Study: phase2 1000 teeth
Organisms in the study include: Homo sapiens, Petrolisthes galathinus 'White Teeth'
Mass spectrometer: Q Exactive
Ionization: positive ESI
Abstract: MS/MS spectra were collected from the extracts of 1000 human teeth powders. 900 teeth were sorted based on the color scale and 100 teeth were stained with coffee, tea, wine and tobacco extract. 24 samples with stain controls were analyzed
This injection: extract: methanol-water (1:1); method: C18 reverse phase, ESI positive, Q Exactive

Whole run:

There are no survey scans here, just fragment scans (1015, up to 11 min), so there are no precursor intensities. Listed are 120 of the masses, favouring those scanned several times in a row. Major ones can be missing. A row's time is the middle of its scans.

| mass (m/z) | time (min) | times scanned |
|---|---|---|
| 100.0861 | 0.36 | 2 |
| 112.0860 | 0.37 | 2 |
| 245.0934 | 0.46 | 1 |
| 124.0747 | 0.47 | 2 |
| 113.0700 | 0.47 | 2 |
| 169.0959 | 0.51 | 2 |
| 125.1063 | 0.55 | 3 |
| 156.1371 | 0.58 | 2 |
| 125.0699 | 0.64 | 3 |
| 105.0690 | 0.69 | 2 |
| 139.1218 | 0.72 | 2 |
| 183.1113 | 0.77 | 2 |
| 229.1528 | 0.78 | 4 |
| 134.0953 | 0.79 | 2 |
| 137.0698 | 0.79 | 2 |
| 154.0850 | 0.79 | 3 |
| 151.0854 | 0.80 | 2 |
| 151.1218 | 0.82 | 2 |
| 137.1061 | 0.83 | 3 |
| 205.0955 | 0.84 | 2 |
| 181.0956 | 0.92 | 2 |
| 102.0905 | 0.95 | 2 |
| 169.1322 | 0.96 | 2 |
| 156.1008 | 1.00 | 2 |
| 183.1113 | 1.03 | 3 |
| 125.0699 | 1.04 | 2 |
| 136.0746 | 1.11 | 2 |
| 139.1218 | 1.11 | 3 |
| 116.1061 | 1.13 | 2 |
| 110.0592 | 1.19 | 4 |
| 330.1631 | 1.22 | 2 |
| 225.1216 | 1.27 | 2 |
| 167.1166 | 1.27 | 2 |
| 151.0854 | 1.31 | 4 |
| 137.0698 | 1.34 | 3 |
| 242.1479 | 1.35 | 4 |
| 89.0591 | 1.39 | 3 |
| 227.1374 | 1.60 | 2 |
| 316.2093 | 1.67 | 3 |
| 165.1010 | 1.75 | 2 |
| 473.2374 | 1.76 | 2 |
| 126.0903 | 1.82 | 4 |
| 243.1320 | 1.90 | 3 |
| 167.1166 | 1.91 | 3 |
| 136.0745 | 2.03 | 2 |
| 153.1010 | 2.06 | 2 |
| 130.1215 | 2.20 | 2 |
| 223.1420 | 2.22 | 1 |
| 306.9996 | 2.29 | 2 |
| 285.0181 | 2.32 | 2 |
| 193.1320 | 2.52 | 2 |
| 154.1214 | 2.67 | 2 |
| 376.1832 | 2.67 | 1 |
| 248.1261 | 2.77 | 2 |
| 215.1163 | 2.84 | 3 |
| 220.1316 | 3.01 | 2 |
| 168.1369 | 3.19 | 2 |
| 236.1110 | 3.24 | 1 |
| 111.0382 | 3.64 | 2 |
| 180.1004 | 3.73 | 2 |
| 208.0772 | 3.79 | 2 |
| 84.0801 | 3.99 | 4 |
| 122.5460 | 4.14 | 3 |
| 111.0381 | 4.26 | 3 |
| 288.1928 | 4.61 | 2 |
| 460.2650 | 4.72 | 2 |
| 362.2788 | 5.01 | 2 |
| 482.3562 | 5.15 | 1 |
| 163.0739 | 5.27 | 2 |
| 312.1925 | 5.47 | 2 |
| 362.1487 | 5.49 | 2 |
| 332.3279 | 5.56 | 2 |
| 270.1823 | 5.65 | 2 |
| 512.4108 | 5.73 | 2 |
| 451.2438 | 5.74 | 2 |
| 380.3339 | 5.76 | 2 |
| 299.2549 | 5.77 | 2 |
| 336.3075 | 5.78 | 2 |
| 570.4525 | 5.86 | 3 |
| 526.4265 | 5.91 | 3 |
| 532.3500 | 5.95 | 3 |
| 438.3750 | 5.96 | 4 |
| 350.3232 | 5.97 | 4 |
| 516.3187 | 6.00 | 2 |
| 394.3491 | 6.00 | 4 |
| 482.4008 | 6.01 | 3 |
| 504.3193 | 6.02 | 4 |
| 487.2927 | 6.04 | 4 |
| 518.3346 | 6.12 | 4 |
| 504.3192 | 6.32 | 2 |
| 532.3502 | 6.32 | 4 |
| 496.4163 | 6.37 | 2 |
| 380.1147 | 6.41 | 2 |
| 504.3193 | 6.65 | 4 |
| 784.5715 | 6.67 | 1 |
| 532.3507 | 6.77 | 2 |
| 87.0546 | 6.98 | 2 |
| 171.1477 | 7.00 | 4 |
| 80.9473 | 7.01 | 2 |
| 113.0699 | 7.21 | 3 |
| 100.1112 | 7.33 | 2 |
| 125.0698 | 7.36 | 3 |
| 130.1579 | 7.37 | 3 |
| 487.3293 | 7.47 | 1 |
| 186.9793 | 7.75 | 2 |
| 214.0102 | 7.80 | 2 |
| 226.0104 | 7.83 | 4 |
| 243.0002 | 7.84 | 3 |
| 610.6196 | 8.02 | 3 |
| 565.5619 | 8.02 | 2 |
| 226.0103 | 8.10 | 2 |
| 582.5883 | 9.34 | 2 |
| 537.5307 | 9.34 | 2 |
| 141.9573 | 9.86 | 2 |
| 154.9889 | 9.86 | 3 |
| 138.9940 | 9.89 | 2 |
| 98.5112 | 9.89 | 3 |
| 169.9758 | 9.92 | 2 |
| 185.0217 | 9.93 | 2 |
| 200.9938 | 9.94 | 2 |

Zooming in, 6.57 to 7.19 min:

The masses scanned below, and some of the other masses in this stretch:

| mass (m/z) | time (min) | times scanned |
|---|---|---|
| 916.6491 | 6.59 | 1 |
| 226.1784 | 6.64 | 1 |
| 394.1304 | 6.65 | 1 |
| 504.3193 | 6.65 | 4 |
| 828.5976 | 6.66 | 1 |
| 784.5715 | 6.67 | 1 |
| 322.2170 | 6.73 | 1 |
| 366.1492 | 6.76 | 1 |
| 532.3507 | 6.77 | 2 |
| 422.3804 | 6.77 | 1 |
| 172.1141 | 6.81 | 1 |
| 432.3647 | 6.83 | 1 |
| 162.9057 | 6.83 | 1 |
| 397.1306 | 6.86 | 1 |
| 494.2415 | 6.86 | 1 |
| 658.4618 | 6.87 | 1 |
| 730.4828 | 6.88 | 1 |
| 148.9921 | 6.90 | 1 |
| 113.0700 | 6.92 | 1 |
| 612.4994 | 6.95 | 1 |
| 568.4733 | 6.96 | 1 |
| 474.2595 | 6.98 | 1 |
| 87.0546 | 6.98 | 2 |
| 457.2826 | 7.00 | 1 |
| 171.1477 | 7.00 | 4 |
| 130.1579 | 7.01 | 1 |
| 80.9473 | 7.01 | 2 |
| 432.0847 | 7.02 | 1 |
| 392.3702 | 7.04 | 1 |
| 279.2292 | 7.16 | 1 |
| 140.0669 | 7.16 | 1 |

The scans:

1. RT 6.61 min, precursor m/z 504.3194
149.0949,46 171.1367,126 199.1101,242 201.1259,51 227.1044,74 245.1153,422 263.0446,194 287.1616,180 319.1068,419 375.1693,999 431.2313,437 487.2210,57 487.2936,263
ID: Tentatively CC(C)(C)c1cc2c(c(C(C)(C)C)c1)OP(=O)(O)Oc1c(cc(C(C)(C)C)cc1C(C)(C)C)C2 (C29H43O4P, [M+NH4]+). Confidence 0.59.
Fragment ions: 149.0949 C10H13O+; 199.1101 C14H15O+; 201.1259 C14H17O+; 263.0446 C13H12O4P+; 319.1068 C17H20O4P+; 375.1693 C21H28O4P+; 431.2313 C25H36O4P+; 487.2936 C29H44O4P+
Chance of each structure for C29H43O4P [M+NH4]+: CC(C)(C)c1cc2c(c(C(C)(C)C)c1)OP(=O)(O)Oc1c(cc(C(C)(C)C)cc1C(C)(C)C)C2, p=59%; none of these, p=41%

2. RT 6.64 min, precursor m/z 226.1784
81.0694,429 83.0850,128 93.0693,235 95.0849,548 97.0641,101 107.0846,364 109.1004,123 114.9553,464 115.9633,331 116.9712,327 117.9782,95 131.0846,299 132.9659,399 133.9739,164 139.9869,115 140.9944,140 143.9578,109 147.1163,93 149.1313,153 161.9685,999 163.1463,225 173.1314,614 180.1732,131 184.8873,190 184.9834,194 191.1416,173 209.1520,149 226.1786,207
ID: Likely formula C13H23NO2 ([M+H]+, ion C13H24NO2+). Confidence 0.74.
Fragment ions: 81.0694 C6H9+; 83.0850 C6H11+; 93.0693 C7H9+; 95.0849 C7H11+; 97.0641 C6H9O+; 107.0846 C8H11+; 109.1004 C8H13+; 131.0846 C10H11+; 147.1163 C11H15+; 149.1313 C11H17+; 163.1463 C12H19+; 173.1314 C13H17+; 180.1732 C12H22N+; 191.1416 C13H19O+; 209.1520 C13H21O2+; 226.1786 C13H24NO2+ precursor

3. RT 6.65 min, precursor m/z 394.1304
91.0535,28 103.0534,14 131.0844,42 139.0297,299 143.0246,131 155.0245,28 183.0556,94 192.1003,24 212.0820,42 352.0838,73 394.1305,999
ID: Candidate ion formulas, none certain: C21H26Cl2NO2+, score 0.39. Mass differences fit C3H6 to 352.0838. By mass alone: 131.0844 C10H11+, 91.0535 C7H7+.

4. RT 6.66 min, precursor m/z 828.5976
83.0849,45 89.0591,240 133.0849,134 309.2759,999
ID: Tentatively CCCCCCCCC=CCCCCCCCC(=O)OCCOCCOCCOCCOCCOCCOCCOCCOCCOCCOCCOCCO or a related isomer (C42H82O14, [M+NH4]+). Confidence 0.68.
Fragment ions: 83.0849 C6H11+; 89.0591 C4H9O2+; 133.0849 C6H13O3+; 309.2759 C20H37O2+

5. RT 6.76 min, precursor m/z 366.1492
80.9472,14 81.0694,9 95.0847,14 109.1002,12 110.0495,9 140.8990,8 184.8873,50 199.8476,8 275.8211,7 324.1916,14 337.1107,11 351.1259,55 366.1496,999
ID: By mass alone: 109.1002 C8H13+, 95.0847 C7H11+, 81.0694 C6H9+.

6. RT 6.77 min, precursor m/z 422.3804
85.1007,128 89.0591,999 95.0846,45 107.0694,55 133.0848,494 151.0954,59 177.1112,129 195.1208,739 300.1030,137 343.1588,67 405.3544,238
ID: Tentatively 2-[2-[2-(2-pentadecoxyethoxy)ethoxy]ethoxy]ethanol, CCCCCCCCCCCCCCCOCCOCCOCCOCCO or a related isomer (C23H48O5, [M+NH4]+). Confidence 0.50.
Fragment ions: 85.1007 C6H13+; 95.0846 C7H11+; 107.0694 C4H11O3+; 151.0954 C6H15O4+; 195.1208 C8H19O5+; 405.3544 C23H49O5+

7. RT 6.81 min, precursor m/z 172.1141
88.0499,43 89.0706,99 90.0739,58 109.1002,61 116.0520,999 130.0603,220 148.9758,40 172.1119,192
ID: Likely formula C9H17NS ([M+H]+, ion C9H18NS+). Confidence 0.74.
Fragment ions: 109.1002 C8H13+; 116.0520 C5H10NS+
Chance of each structure for C9H17NS [M+H]+: CC1=NC(CC(C)C)SC1C, p=9%; CCC(C)CCCCN=C=S (in silico), p=3%; none of these, p=88%

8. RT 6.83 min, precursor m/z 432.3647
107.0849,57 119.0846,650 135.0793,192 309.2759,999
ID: Likely formula C24H46O5 ([M+NH4]+, ion C24H50NO5+). Some main peaks are unassigned, so the spectrum may be mixed.

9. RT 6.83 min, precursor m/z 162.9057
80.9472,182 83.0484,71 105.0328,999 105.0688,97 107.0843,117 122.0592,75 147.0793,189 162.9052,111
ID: No confident match or formula.

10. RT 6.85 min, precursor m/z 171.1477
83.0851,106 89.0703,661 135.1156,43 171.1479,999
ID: Likely formula C9H18N2O ([M+H]+, ion C9H19N2O+). Confidence 0.88.
Fragment ions: 83.0851 C6H11+; 89.0703 C3H9N2O+; 171.1479 C9H19N2O+ precursor
Chance of each structure for C9H18N2O [M+H]+: 3-Cyclohexyl-1,1-dimethylurea, CN(C)C(=O)NC1CCCCC1, p=24%; 1-Cyclohexyl-3-ethylurea, CCNC(=O)NC1CCCCC1, p=5%; none of these, p=71%

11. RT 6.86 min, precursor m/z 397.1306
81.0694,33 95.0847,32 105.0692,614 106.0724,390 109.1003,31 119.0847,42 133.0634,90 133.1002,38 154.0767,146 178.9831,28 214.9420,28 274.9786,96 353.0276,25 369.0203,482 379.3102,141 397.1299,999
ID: By mass alone: 133.1002 C10H13+, 119.0847 C9H11+, 109.1003 C8H13+, 105.0692 C8H9+, 95.0847 C7H11+, 81.0694 C6H9+.

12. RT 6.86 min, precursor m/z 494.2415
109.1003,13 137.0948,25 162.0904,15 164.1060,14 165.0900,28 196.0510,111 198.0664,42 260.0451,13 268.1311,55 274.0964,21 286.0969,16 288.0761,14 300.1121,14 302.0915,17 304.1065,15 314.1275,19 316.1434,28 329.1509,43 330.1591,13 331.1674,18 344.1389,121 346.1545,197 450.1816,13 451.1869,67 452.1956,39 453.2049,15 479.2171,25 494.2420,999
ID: Candidate ion formulas, none certain: C29H37NO4P+, score 0.67; C30H37ClNO3+, score 0.16. The first would be C29H36NO4P as [M+H]+. If C29H37NO4P+: assigned product ions: 452.1956 C26H31NO4P+, 346.1545 C19H25NO3P+, 344.1389 C19H23NO3P+, 304.1065 C16H19NO3P+, 302.0915 C16H17NO3P+, 288.0761 C15H15NO3P+, 260.0451 C13H11NO3P+, 164.1060 C10H14NO+, 162.0904 C10H12NO+, 137.0948 C9H13O+, 109.1003 C8H13+. Mass differences fit C3H6 to 452.1956.

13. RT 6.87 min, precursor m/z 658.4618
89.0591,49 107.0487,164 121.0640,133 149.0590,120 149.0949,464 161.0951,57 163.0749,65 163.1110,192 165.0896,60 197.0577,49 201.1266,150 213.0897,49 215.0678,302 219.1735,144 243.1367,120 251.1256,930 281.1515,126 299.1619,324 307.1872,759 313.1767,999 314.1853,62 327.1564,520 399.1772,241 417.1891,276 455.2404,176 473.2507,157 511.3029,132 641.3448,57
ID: Tentative composition C39H64NO7+. Confidence 0.58.
Fragment ions: 107.0487 C7H7O+; 121.0640 C8H9O+; 149.0590 C9H9O2+; 149.0949 C10H13O+; 161.0951 C11H13O+; 163.0749 C10H11O2+; 163.1110 C11H15O+; 165.0896 C10H13O2+; 197.0577 C13H9O2+; 201.1266 C14H17O+; 213.0897 C14H13O2+; 215.0678 C13H11O3+; 219.1735 C15H23O+; 243.1367 C16H19O2+; 251.1256 C14H19O4+; 281.1515 C19H21O2+; 299.1619 C19H23O3+; 307.1872 C18H27O4+; 313.1767 C20H25O3+; 327.1564 C20H23O4+; 417.1891 C23H29O7+; 473.2507 C27H37O7+

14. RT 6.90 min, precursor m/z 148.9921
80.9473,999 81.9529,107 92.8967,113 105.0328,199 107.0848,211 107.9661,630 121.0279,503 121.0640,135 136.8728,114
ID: Reads as inorganic or metal-containing ion. This scan alone may not settle the call. Confidence 0.78.

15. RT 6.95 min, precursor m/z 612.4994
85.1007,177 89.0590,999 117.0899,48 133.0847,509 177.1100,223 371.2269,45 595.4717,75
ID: Tentatively CCCCCCCCCCCCCCCCOCCOCCOCCOCCOCCOCCOCCOCCO or a related isomer (C32H66O9, [M+NH4]+). Confidence 0.54. Class: Organooxygen compounds.
Fragment ions: 85.1007 C6H13+; 117.0899 C6H13O2+; 595.4717 C32H67O9+

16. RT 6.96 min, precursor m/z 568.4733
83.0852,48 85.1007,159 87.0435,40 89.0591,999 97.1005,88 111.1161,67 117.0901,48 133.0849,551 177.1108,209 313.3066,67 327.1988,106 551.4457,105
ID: Tentatively CCCCCCCCCCCCCCCCOCCOCCOCCOCCOCCOCCOCCO or a related isomer (C30H62O8, [M+NH4]+). Confidence 0.70.
Fragment ions: 83.0852 C6H11+; 85.1007 C6H13+; 87.0435 C4H7O2+; 97.1005 C7H13+; 111.1161 C8H15+; 117.0901 C6H13O2+; 327.1988 C14H31O8+; 551.4457 C30H63O8+

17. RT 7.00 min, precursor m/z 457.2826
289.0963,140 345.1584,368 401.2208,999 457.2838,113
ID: Likely formula C28H41O3P ([M+H]+, ion C28H42O3P+). Confidence 0.71.
Fragment ions: 289.0963 C16H18O3P+; 345.1584 C20H26O3P+; 401.2208 C24H34O3P+; 457.2838 C28H42O3P+ precursor
Chance of each structure for C28H41O3P [M+H]+: CC(C)(C)c1cc(C(C)(C)C)c2op(O)oc3c(C(C)(C)C)cc(C(C)(C)C)cc3c2c1, p=27%; none of these, p=73%

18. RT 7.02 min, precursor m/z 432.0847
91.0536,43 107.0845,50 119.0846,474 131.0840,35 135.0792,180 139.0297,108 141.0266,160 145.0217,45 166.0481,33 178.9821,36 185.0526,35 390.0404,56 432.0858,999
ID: By mass alone: 131.0840 C10H11+, 119.0846 C9H11+, 107.0845 C8H11+, 91.0536 C7H7+.

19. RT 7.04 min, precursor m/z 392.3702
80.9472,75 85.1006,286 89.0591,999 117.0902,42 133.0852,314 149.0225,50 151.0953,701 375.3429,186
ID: Likely 2-[2-(2-hexadecoxyethoxy)ethoxy]ethanol, CCCCCCCCCCCCCCCCOCCOCCOCCO or a close isomer (C22H46O4, [M+NH4]+). Confidence 0.71. Class: Organooxygen compounds.
Fragment ions: 85.1006 C6H13+; 117.0902 C6H13O2+; 151.0953 C6H15O4+; 375.3429 C22H47O4+

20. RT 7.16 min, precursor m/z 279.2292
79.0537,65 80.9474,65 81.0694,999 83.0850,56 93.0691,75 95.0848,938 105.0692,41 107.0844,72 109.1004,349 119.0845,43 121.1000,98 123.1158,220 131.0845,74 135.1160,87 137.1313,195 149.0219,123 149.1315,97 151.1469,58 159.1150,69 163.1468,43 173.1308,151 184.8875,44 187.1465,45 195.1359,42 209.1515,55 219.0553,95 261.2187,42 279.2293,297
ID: Likely the lipid FA 18:3 (C18H30O2, [M+H]+). Confidence 0.83.
Fragment ions: 79.0537 C6H7+; 81.0694 C6H9+; 83.0850 C6H11+; 93.0691 C7H9+; 95.0848 C7H11+; 105.0692 C8H9+; 107.0844 C8H11+; 109.1004 C8H13+; 119.0845 C9H11+; 121.1000 C9H13+; 123.1158 C9H15+; 131.0845 C10H11+; 135.1160 C10H15+; 137.1313 C10H17+; 149.1315 C11H17+; 151.1469 C11H19+; 163.1468 C12H19+; 195.1359 C12H19O2+; 209.1515 C13H21O2+; 261.2187 C18H29O+; 279.2293 C18H31O2+ precursor

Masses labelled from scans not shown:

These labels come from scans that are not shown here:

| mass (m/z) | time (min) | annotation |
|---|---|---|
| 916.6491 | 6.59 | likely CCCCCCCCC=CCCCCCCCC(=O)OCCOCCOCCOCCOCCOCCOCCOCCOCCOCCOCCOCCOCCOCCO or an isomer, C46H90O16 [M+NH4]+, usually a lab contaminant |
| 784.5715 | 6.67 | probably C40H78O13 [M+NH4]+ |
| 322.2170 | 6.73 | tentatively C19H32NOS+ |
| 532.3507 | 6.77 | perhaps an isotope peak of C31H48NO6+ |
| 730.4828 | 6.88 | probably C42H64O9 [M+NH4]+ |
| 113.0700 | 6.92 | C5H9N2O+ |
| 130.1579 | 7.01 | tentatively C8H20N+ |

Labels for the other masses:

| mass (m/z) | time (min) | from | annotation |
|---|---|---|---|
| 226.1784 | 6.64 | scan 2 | probably C13H23NO2 [M+H]+ |
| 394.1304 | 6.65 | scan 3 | unknown |
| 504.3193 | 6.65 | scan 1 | tentatively CC(C)(C)c1cc2c(c(C(C)(C)C)c1)OP(=O)(O)Oc1c(cc(C(C)(C)C)cc1C(C)(C)C)C2, C29H43O4P [M+NH4]+, usually a lab contaminant |
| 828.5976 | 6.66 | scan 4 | tentatively CCCCCCCCC=CCCCCCCCC(=O)OCCOCCOCCOCCOCCOCCOCCOCCOCCOCCOCCOCCO or an isomer, C42H82O14 [M+NH4]+, usually a lab contaminant |
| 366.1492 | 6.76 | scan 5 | unknown |
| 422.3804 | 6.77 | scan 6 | tentatively 2-[2-[2-(2-pentadecoxyethoxy)ethoxy]ethoxy]ethanol or an isomer, C23H48O5 [M+NH4]+, usually a lab contaminant |
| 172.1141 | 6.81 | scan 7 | probably C9H17NS [M+H]+ |
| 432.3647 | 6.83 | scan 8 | probably C24H46O5 [M+NH4]+ (the spectrum may be mixed) |
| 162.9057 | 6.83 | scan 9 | unknown |
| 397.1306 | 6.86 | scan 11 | unknown |
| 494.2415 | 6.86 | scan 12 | unknown |
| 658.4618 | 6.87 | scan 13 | tentatively C39H64NO7+ |
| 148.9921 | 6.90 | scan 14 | probably an inorganic or metal-containing ion |
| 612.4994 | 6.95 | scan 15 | tentatively CCCCCCCCCCCCCCCCOCCOCCOCCOCCOCCOCCOCCOCCO or an isomer, C32H66O9 [M+NH4]+, usually a lab contaminant |
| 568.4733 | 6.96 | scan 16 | tentatively CCCCCCCCCCCCCCCCOCCOCCOCCOCCOCCOCCOCCO or an isomer, C30H62O8 [M+NH4]+, usually a lab contaminant |
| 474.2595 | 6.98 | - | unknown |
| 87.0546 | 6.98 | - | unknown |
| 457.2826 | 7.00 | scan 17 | probably C28H41O3P [M+H]+ |
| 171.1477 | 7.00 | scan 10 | probably C9H18N2O [M+H]+ |
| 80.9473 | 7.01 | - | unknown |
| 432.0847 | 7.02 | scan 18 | unknown |
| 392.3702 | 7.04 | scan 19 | likely 2-[2-(2-hexadecoxyethoxy)ethoxy]ethanol or an isomer, C22H46O4 [M+NH4]+, usually a lab contaminant |
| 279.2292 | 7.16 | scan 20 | likely FA 18:3, C18H30O2 [M+H]+ |
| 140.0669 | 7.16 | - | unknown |